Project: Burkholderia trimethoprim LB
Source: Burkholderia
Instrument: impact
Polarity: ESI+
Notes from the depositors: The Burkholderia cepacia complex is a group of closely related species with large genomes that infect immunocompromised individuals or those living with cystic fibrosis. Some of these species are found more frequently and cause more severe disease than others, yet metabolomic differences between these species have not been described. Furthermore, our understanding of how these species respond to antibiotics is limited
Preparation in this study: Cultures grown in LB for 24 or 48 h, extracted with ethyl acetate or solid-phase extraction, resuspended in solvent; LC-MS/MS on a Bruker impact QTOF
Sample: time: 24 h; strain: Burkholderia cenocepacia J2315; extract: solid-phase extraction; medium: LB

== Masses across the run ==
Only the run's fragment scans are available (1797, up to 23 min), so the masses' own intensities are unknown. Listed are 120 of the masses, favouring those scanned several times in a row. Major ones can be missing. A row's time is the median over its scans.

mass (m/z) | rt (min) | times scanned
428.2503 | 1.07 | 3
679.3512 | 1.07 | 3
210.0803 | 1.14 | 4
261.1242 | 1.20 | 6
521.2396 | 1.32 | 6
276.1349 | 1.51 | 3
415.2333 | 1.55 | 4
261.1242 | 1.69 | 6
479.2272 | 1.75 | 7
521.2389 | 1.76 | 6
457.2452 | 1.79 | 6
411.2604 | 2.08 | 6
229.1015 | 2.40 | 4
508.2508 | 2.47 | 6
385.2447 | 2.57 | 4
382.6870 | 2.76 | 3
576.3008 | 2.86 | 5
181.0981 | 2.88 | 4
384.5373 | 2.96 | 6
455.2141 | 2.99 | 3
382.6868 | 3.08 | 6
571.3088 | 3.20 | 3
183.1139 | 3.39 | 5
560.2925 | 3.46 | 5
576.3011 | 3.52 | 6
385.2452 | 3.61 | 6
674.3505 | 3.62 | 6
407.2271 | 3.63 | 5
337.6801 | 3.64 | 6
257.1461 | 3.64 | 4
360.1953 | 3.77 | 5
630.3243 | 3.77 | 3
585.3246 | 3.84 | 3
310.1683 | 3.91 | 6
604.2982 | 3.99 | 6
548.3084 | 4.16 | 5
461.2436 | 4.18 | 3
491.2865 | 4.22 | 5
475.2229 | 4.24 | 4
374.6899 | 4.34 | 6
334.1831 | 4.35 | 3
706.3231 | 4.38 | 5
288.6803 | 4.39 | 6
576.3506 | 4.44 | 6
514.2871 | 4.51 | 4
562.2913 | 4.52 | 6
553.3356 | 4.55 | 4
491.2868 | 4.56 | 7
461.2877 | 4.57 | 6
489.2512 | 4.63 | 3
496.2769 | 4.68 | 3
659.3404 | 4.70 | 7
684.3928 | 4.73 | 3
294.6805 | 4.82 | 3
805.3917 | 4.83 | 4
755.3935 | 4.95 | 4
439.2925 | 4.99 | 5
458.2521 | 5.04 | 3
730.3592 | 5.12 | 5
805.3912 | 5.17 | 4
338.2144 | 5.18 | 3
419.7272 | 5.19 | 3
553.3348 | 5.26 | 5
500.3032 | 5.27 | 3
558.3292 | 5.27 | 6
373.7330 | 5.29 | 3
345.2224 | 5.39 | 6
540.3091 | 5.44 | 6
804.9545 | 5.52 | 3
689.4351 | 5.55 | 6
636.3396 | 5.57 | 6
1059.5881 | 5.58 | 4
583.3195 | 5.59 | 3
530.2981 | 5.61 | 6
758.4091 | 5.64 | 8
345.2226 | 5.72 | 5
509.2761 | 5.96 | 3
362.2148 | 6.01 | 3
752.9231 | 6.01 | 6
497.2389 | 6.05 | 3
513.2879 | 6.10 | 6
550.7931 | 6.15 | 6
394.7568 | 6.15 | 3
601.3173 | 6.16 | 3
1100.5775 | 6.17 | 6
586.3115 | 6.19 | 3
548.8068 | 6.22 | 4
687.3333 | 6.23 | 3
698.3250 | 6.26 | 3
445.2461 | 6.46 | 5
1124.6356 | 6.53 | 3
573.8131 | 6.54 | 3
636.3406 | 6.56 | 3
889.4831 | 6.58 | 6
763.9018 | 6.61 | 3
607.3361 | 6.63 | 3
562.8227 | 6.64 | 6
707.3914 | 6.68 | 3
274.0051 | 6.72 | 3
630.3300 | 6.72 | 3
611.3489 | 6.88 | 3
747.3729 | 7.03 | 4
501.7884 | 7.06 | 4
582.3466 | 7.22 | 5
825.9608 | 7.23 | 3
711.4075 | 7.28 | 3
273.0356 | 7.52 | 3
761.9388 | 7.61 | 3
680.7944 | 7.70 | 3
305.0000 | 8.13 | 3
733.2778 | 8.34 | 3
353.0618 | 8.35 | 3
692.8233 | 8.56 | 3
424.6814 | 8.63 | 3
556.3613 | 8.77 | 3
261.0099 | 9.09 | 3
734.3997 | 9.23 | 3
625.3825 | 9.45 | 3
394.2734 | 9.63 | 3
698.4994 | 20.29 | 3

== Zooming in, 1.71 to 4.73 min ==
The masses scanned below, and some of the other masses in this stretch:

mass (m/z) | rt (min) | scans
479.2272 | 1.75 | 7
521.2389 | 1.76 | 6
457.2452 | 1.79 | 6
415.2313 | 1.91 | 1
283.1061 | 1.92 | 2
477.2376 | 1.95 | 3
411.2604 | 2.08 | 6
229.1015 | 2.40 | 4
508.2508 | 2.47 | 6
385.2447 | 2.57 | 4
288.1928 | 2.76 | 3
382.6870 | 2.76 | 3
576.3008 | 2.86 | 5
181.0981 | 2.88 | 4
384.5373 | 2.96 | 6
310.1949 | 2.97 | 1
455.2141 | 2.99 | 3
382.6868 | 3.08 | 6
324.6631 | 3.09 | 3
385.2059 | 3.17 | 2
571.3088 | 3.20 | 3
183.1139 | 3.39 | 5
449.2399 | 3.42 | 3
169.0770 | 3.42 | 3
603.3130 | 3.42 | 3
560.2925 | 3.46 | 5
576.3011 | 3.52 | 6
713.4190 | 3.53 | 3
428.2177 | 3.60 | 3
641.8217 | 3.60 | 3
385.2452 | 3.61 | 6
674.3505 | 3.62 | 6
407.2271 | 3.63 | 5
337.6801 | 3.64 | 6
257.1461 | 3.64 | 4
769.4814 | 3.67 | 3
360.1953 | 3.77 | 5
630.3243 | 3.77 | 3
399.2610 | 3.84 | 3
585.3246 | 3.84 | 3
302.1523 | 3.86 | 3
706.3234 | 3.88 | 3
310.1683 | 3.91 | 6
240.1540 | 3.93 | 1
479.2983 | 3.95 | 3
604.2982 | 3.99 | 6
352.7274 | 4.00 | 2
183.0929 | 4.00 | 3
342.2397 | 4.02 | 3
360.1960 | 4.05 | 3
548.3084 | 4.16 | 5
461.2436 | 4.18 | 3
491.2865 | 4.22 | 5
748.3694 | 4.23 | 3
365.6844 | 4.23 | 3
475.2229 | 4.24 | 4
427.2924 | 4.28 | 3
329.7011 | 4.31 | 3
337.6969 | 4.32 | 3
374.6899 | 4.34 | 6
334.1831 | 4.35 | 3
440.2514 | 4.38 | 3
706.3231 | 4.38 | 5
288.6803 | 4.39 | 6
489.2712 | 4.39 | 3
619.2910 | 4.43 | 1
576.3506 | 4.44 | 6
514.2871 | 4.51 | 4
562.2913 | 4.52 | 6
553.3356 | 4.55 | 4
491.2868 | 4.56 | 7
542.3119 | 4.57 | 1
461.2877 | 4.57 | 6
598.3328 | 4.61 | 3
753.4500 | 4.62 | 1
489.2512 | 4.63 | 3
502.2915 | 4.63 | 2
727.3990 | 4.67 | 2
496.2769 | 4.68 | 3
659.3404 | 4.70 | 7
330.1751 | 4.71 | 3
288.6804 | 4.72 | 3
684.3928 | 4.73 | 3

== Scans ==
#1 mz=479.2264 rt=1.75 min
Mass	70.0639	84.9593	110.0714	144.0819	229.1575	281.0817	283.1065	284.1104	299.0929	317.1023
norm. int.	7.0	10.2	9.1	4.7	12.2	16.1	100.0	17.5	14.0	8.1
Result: Likely formula C24H32N4O5 ([M+Na]+, ion C24H32N4NaO5+). This ion alone may not settle the call.

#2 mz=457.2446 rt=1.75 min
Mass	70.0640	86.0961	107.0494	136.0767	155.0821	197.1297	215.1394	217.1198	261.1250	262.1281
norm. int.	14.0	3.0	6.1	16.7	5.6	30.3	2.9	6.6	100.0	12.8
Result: Elutes with scan 1, and the two masses fit one molecule, C24H32N4O5, as [M+Na]+ there and [M+H]+ here. Tentatively Mabetailiamide, CC(C)C1NC(=O)C2CCCN2C(=O)C(Cc2ccc(O)cc2)NC(=O)C2CCCN2C1=O or a related isomer (C24H32N4O5, [M+H]+).

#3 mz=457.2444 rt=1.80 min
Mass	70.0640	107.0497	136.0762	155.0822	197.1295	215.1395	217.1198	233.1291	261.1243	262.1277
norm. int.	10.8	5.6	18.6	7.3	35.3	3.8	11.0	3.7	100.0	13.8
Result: Elutes with scan 1, and the two masses fit one molecule, C24H32N4O5, as [M+Na]+ there and [M+H]+ here. Tentatively Mabetailiamide, CC(C)C1NC(=O)C2CCCN2C(=O)C(Cc2ccc(O)cc2)NC(=O)C2CCCN2C1=O or a related isomer (C24H32N4O5, [M+H]+).

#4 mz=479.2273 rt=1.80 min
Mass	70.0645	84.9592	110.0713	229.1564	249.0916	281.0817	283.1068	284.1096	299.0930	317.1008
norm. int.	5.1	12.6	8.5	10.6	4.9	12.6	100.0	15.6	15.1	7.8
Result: Elutes with scan 2, and the two masses fit one molecule, C24H32N4O5, as [M+H]+ there and [M+Na]+ here. The ion is then C24H32N4NaO5+.

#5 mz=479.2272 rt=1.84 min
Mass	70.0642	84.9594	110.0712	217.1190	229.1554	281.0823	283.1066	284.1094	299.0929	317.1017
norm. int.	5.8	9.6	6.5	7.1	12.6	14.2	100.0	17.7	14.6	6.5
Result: Comes out with scan 2, and the two masses fit one molecule, C24H32N4O5, as [M+H]+ there and [M+Na]+ here. So this ion is probably C24H32N4NaO5+.

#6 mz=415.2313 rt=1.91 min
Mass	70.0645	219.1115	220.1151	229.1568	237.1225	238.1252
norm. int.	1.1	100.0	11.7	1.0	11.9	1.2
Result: Ion formula probably C20H32N4NaO4+.

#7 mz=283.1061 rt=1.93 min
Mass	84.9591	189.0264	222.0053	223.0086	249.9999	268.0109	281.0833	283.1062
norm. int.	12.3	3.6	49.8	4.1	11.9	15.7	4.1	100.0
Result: Ion formula probably C14H16N2NaO3+. A better scan would help confirm this.

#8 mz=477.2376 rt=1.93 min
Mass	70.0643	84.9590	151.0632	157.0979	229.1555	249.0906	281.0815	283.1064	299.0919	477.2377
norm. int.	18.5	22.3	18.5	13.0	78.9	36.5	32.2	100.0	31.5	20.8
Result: Likely formula C20H36N4O7S ([M+H]+, ion C20H37N4O7S+).

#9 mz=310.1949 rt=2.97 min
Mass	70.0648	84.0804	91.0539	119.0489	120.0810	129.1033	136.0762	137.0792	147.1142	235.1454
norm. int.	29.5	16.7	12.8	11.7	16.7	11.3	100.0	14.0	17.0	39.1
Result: Small ions: 84.0804 C5H10N+, 70.0648 C4H8N+. Often a marker: 84.0804 (lysine or pipecolate immonium), 70.0648 (proline immonium); isomers are possible.

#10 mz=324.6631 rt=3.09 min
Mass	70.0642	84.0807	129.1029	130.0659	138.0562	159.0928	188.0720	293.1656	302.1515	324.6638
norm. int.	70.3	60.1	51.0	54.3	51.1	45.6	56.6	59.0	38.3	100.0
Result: Small ions: 84.0807 C5H10N+, 70.0642 C4H8N+. Often a marker: 84.0807 (lysine or pipecolate immonium), 70.0642 (proline immonium); isomers are possible.

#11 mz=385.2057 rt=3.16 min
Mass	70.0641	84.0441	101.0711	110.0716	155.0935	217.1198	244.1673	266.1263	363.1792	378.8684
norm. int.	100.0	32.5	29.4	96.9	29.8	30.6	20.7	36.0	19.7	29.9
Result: Small ions: 101.0711 C4H9N2O+, 70.0641 C4H8N+. Often a marker: 70.0641 (proline immonium); isomers are possible.

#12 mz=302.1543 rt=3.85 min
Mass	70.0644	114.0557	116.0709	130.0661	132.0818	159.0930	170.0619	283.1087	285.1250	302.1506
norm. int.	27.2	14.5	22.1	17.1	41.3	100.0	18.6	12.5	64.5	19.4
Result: Likely trp-pro, NC(Cc1c[nH]c2ccccc12)C(=O)N1CCCC1C(=O)O or a close isomer (C16H19N3O3, [M+H]+).

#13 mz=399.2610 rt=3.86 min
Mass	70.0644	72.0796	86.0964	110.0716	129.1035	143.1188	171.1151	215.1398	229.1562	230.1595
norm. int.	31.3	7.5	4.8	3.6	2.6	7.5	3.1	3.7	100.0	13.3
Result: Tentatively CCC(C)C(NC(=O)C1CCCN1C(=O)C(NC(=O)C(C)N)C(C)C)C(=O)O or a related isomer (C19H34N4O5, [M+H]+).
Structure candidates for C19H34N4O5 [M+H]+, most likely first:
  CCC(C)C(NC(=O)C1CCCN1C(=O)C(NC(=O)C(C)N)C(C)C)C(=O)O, p=0.36
  CC(C)CC(NC(=O)C1CCCN1C(=O)C(NC(=O)C(C)N)C(C)C)C(=O)O (in silico), p=0.03
  none of these, p=0.61

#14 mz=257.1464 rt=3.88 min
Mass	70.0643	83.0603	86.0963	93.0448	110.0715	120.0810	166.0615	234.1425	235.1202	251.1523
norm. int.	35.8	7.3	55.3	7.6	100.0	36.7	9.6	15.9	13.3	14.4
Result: Small ions: 86.0963 C5H12N+, 70.0643 C4H8N+. Often a marker: 86.0963 (leucine or isoleucine immonium), 70.0643 (proline immonium); isomers are possible.

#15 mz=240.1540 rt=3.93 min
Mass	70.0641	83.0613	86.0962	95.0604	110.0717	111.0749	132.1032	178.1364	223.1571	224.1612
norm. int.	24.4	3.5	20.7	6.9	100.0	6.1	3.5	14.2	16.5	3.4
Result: Small ions: 86.0962 C5H12N+, 70.0641 C4H8N+. Often a marker: 86.0962 (leucine or isoleucine immonium), 70.0641 (proline immonium); isomers are possible. Formula candidates: C12H22N3S+ 0.71. Top candidate: [M+H]+ of C12H21N3S.

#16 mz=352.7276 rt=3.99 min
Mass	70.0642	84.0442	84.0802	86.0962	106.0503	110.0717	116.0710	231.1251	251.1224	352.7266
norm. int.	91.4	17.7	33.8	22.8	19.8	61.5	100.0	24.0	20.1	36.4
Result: Small ions: 116.0710 C5H10NO2+, 106.0503 C3H8NO3+, 86.0962 C5H12N+, 84.0802 C5H10N+, 70.0642 C4H8N+. Often a marker: 86.0962 (leucine or isoleucine immonium), 84.0802 (lysine or pipecolate immonium), 70.0642 (proline immonium); isomers are possible.

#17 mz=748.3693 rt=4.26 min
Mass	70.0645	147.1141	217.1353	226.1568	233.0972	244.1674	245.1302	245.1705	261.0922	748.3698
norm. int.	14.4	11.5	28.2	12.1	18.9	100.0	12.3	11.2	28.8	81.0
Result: Likely CSCCC(NC(=O)C(N)CCC(=O)O)C(=O)N1CCCC1C(=O)NC(Cc1ccccc1)C(=O)N1CCCC1C(=O)NC(CCCCN)C(=O)O or a close isomer (C35H53N7O9S, [M+H]+). Class: Polypeptides.

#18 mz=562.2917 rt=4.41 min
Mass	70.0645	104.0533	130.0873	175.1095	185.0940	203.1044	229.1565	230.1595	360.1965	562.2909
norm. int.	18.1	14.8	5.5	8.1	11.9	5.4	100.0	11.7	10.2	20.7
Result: Likely formula C24H43N5O8S ([M+H]+, ion C24H44N5O8S+).

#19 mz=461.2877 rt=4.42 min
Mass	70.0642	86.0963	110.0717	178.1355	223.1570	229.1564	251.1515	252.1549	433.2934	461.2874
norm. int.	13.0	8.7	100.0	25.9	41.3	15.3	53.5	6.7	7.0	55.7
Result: Small ions: 86.0963 C5H12N+, 70.0642 C4H8N+.

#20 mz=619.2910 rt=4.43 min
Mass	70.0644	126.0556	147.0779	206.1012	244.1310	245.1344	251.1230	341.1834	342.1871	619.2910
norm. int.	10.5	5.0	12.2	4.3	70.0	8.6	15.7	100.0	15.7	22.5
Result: Ion formula probably C29H43N6O7S+. A better scan would help confirm this.
Structure candidates for C29H42N6O7S [M+H]+, most likely first:
  CSCCC(N)C(=O)NC(Cc1ccccc1)C(=O)N1CCCC1C(=O)N1CCCC1C(=O)NC(CCC(N)=O)C(=O)O (in silico), p=0.14
  none of these, p=0.86

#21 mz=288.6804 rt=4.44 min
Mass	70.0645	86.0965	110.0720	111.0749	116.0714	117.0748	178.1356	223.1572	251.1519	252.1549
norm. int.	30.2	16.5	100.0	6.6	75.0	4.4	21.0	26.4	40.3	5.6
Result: Small ions: 86.0965 C5H12N+, 70.0645 C4H8N+. Often a marker: 86.0965 (leucine or isoleucine immonium), 70.0645 (proline immonium); isomers are possible.

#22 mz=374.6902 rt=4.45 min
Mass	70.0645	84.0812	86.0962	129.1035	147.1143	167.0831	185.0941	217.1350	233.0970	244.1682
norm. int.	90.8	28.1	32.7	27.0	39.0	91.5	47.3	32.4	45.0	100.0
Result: Small ions: 86.0962 C5H12N+, 84.0812 C5H10N+, 70.0645 C4H8N+. Often a marker: 86.0962 (leucine or isoleucine immonium), 84.0812 (lysine or pipecolate immonium), 70.0645 (proline immonium); isomers are possible.

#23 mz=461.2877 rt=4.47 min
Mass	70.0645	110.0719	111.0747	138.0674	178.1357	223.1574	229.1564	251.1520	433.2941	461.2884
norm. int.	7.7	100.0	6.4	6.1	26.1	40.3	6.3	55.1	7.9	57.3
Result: Small ions: 70.0645 C4H8N+.

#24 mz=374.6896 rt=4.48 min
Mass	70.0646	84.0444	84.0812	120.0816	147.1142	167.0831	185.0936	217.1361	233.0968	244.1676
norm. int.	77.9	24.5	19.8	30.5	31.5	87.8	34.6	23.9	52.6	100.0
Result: Small ions: 120.0816 C8H10N+, 84.0812 C5H10N+, 70.0646 C4H8N+. Often a marker: 120.0816 (phenylalanine immonium), 84.0812 (lysine or pipecolate immonium), 70.0646 (proline immonium); isomers are possible.

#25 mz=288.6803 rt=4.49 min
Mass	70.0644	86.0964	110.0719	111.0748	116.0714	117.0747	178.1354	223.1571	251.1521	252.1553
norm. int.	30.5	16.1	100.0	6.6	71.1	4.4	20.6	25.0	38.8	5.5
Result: Small ions: 86.0964 C5H12N+, 70.0644 C4H8N+. Often a marker: 86.0964 (leucine or isoleucine immonium), 70.0644 (proline immonium); isomers are possible.

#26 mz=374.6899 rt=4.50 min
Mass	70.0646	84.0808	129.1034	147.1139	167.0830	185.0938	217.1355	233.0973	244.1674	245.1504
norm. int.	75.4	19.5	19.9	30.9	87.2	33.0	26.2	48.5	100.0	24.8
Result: Small ions: 84.0808 C5H10N+, 70.0646 C4H8N+. Often a marker: 84.0808 (lysine or pipecolate immonium), 70.0646 (proline immonium); isomers are possible.

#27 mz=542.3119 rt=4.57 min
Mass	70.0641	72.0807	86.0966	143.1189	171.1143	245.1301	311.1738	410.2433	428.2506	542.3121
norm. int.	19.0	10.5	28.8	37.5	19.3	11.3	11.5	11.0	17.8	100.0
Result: Small ions: 86.0966 C5H12N+, 72.0807 C4H10N+, 70.0641 C4H8N+. Often a marker: 86.0966 (leucine or isoleucine immonium), 70.0641 (proline immonium); isomers are possible.

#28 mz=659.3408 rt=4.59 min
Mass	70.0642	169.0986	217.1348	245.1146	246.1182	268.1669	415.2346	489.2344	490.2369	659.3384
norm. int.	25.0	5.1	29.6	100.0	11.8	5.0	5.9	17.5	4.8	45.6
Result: Likely CC(NC(=O)C(N)C(C)C)C(=O)N1CCCC1C(=O)NC(Cc1ccccc1)C(=O)N1CCCC1C(=O)NC(CCC(=O)O)C(=O)O or a close isomer (C32H46N6O9, [M+H]+).

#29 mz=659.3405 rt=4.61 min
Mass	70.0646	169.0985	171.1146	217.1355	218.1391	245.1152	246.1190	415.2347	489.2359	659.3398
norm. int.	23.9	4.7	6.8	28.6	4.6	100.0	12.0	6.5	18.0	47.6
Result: Likely CC(NC(=O)C(N)C(C)C)C(=O)N1CCCC1C(=O)NC(Cc1ccccc1)C(=O)N1CCCC1C(=O)NC(CCC(=O)O)C(=O)O or a close isomer (C32H46N6O9, [M+H]+). Class: Carboxylic acids and derivatives.

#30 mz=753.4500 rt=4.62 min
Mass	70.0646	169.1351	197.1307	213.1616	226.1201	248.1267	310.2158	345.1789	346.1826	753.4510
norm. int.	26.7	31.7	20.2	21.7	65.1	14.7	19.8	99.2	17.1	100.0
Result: Small ions: 70.0646 C4H8N+. Often a marker: 70.0646 (proline immonium); isomers are possible.

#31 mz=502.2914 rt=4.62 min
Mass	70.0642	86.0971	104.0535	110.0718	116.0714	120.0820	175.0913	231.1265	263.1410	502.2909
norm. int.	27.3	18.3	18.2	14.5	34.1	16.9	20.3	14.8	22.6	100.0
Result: Ion formula probably C22H40N5O8+. The call may need more than this one scan.

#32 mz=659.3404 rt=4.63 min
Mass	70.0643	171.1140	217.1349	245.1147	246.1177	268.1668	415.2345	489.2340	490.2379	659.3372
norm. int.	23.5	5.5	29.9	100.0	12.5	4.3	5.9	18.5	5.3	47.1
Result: Likely CC(NC(=O)C(N)C(C)C)C(=O)N1CCCC1C(=O)NC(Cc1ccccc1)C(=O)N1CCCC1C(=O)NC(CCC(=O)O)C(=O)O or a close isomer (C32H46N6O9, [M+H]+).

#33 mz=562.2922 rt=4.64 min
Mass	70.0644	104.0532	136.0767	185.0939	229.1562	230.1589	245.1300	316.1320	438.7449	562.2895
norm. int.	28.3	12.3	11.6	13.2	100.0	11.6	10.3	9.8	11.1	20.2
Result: Likely formula C24H43N5O8S ([M+H]+, ion C24H44N5O8S+).

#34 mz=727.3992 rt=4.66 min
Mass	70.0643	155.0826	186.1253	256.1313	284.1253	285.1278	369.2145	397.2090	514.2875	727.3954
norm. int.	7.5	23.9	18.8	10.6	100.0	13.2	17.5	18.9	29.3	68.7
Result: Ion formula probably C32H55N8O11+.

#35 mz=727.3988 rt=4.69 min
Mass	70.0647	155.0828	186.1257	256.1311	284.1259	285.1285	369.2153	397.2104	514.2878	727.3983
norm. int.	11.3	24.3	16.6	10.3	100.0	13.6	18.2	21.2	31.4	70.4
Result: Ion formula probably C32H55N8O11+.

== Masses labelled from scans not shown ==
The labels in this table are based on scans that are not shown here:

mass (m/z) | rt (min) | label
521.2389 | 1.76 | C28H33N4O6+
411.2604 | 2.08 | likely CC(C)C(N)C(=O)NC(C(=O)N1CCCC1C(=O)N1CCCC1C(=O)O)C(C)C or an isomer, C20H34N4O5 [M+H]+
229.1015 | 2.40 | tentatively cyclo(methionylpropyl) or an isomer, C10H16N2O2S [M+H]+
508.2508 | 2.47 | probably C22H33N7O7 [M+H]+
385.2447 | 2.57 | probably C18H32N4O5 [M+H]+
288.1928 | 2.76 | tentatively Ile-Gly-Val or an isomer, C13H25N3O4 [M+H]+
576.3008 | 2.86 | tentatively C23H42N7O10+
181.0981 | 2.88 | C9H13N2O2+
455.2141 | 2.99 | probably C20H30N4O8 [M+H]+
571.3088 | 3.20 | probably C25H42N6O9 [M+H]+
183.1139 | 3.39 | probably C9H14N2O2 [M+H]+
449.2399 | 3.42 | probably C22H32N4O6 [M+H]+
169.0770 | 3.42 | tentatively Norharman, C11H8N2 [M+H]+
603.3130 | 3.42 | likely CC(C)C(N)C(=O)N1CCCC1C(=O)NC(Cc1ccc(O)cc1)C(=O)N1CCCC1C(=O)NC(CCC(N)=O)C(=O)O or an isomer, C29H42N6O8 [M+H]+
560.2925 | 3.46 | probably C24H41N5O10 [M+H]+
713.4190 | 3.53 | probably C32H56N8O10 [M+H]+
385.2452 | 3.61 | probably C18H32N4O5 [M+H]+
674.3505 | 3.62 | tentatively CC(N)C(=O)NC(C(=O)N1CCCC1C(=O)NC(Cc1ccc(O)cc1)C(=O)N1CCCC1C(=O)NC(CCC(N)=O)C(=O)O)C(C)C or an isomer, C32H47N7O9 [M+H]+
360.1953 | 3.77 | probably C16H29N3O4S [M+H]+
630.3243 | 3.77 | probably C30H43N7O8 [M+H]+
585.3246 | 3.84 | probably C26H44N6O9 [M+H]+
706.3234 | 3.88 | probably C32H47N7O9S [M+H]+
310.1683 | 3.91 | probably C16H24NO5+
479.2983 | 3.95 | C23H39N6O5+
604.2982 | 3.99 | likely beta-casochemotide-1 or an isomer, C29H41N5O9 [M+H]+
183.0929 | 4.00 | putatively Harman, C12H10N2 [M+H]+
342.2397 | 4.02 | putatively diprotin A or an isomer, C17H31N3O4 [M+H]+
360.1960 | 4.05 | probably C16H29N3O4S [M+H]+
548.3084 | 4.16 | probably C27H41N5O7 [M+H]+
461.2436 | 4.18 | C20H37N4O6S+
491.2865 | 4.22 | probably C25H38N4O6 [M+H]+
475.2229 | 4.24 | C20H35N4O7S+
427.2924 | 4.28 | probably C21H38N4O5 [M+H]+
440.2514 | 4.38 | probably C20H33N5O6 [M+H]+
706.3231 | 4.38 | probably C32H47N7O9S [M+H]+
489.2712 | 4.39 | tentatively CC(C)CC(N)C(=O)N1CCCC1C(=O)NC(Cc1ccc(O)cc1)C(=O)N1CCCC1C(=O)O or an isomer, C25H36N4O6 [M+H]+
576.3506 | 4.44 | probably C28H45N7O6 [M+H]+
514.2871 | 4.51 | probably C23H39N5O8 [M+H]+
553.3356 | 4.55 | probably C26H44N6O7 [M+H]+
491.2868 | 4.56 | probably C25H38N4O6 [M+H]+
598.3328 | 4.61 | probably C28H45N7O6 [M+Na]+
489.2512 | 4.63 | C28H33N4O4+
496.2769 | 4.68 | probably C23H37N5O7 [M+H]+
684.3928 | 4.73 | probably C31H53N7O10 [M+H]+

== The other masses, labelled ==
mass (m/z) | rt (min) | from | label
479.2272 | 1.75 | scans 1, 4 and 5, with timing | probably [M+Na]+ of the molecule that gives 457.2452 (tentatively Mabetailiamide or an isomer)
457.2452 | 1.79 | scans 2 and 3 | tentatively Mabetailiamide or an isomer, C24H32N4O5 [M+H]+
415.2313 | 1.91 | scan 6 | tentatively C20H32N4NaO4+
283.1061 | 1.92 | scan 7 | tentatively C14H16N2NaO3+
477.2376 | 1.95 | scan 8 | probably C20H36N4O7S [M+H]+
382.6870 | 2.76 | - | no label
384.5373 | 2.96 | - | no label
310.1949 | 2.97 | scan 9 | no label
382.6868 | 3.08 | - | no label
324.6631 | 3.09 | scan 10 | no label
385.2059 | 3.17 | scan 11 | no label
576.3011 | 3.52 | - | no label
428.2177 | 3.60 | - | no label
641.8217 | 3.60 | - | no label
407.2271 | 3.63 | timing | probably [M+Na]+ of the molecule that gives 385.2452 (C18H32N4O5)
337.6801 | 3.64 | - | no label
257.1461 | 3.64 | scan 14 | no label
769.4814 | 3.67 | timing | probably [2M+H]+ of the molecule that gives 385.2452 (C18H32N4O5)
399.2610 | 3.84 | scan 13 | tentatively CCC(C)C(NC(=O)C1CCCN1C(=O)C(NC(=O)C(C)N)C(C)C)C(=O)O or an isomer, C19H34N4O5 [M+H]+
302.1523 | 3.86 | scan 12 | likely trp-pro or an isomer, C16H19N3O3 [M+H]+
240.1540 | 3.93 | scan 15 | no label
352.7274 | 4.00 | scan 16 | no label
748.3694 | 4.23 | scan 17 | likely CSCCC(NC(=O)C(N)CCC(=O)O)C(=O)N1CCCC1C(=O)NC(Cc1ccccc1)C(=O)N1CCCC1C(=O)NC(CCCCN)C(=O)O or an isomer, C35H53N7O9S [M+H]+
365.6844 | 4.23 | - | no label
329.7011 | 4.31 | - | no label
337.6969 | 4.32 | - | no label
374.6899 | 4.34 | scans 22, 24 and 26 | no label
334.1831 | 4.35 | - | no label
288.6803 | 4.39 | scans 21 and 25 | no label
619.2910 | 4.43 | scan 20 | tentatively C29H43N6O7S+
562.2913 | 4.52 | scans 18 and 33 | probably C24H43N5O8S [M+H]+
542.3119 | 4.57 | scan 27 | no label
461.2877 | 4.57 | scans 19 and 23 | no label
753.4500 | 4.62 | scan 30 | no label
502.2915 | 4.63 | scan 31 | tentatively C22H40N5O8+
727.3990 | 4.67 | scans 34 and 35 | tentatively C32H55N8O11+
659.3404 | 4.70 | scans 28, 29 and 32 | likely CC(NC(=O)C(N)C(C)C)C(=O)N1CCCC1C(=O)NC(Cc1ccccc1)C(=O)N1CCCC1C(=O)NC(CCC(=O)O)C(=O)O or an isomer, C32H46N6O9 [M+H]+
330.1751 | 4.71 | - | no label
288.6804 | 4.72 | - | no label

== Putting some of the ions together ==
- At 1.79 min, 2 masses probably come from one molecule, tentatively Mabetailiamide or an isomer (C24H32N4O5): 457.2452 [M+H]+ and 479.2272 [M+Na]+.
- At 3.61 min, 3 masses probably come from one molecule, C18H32N4O5: 385.2452 [M+H]+, 407.2271 [M+Na]+ and 769.4814 [2M+H]+.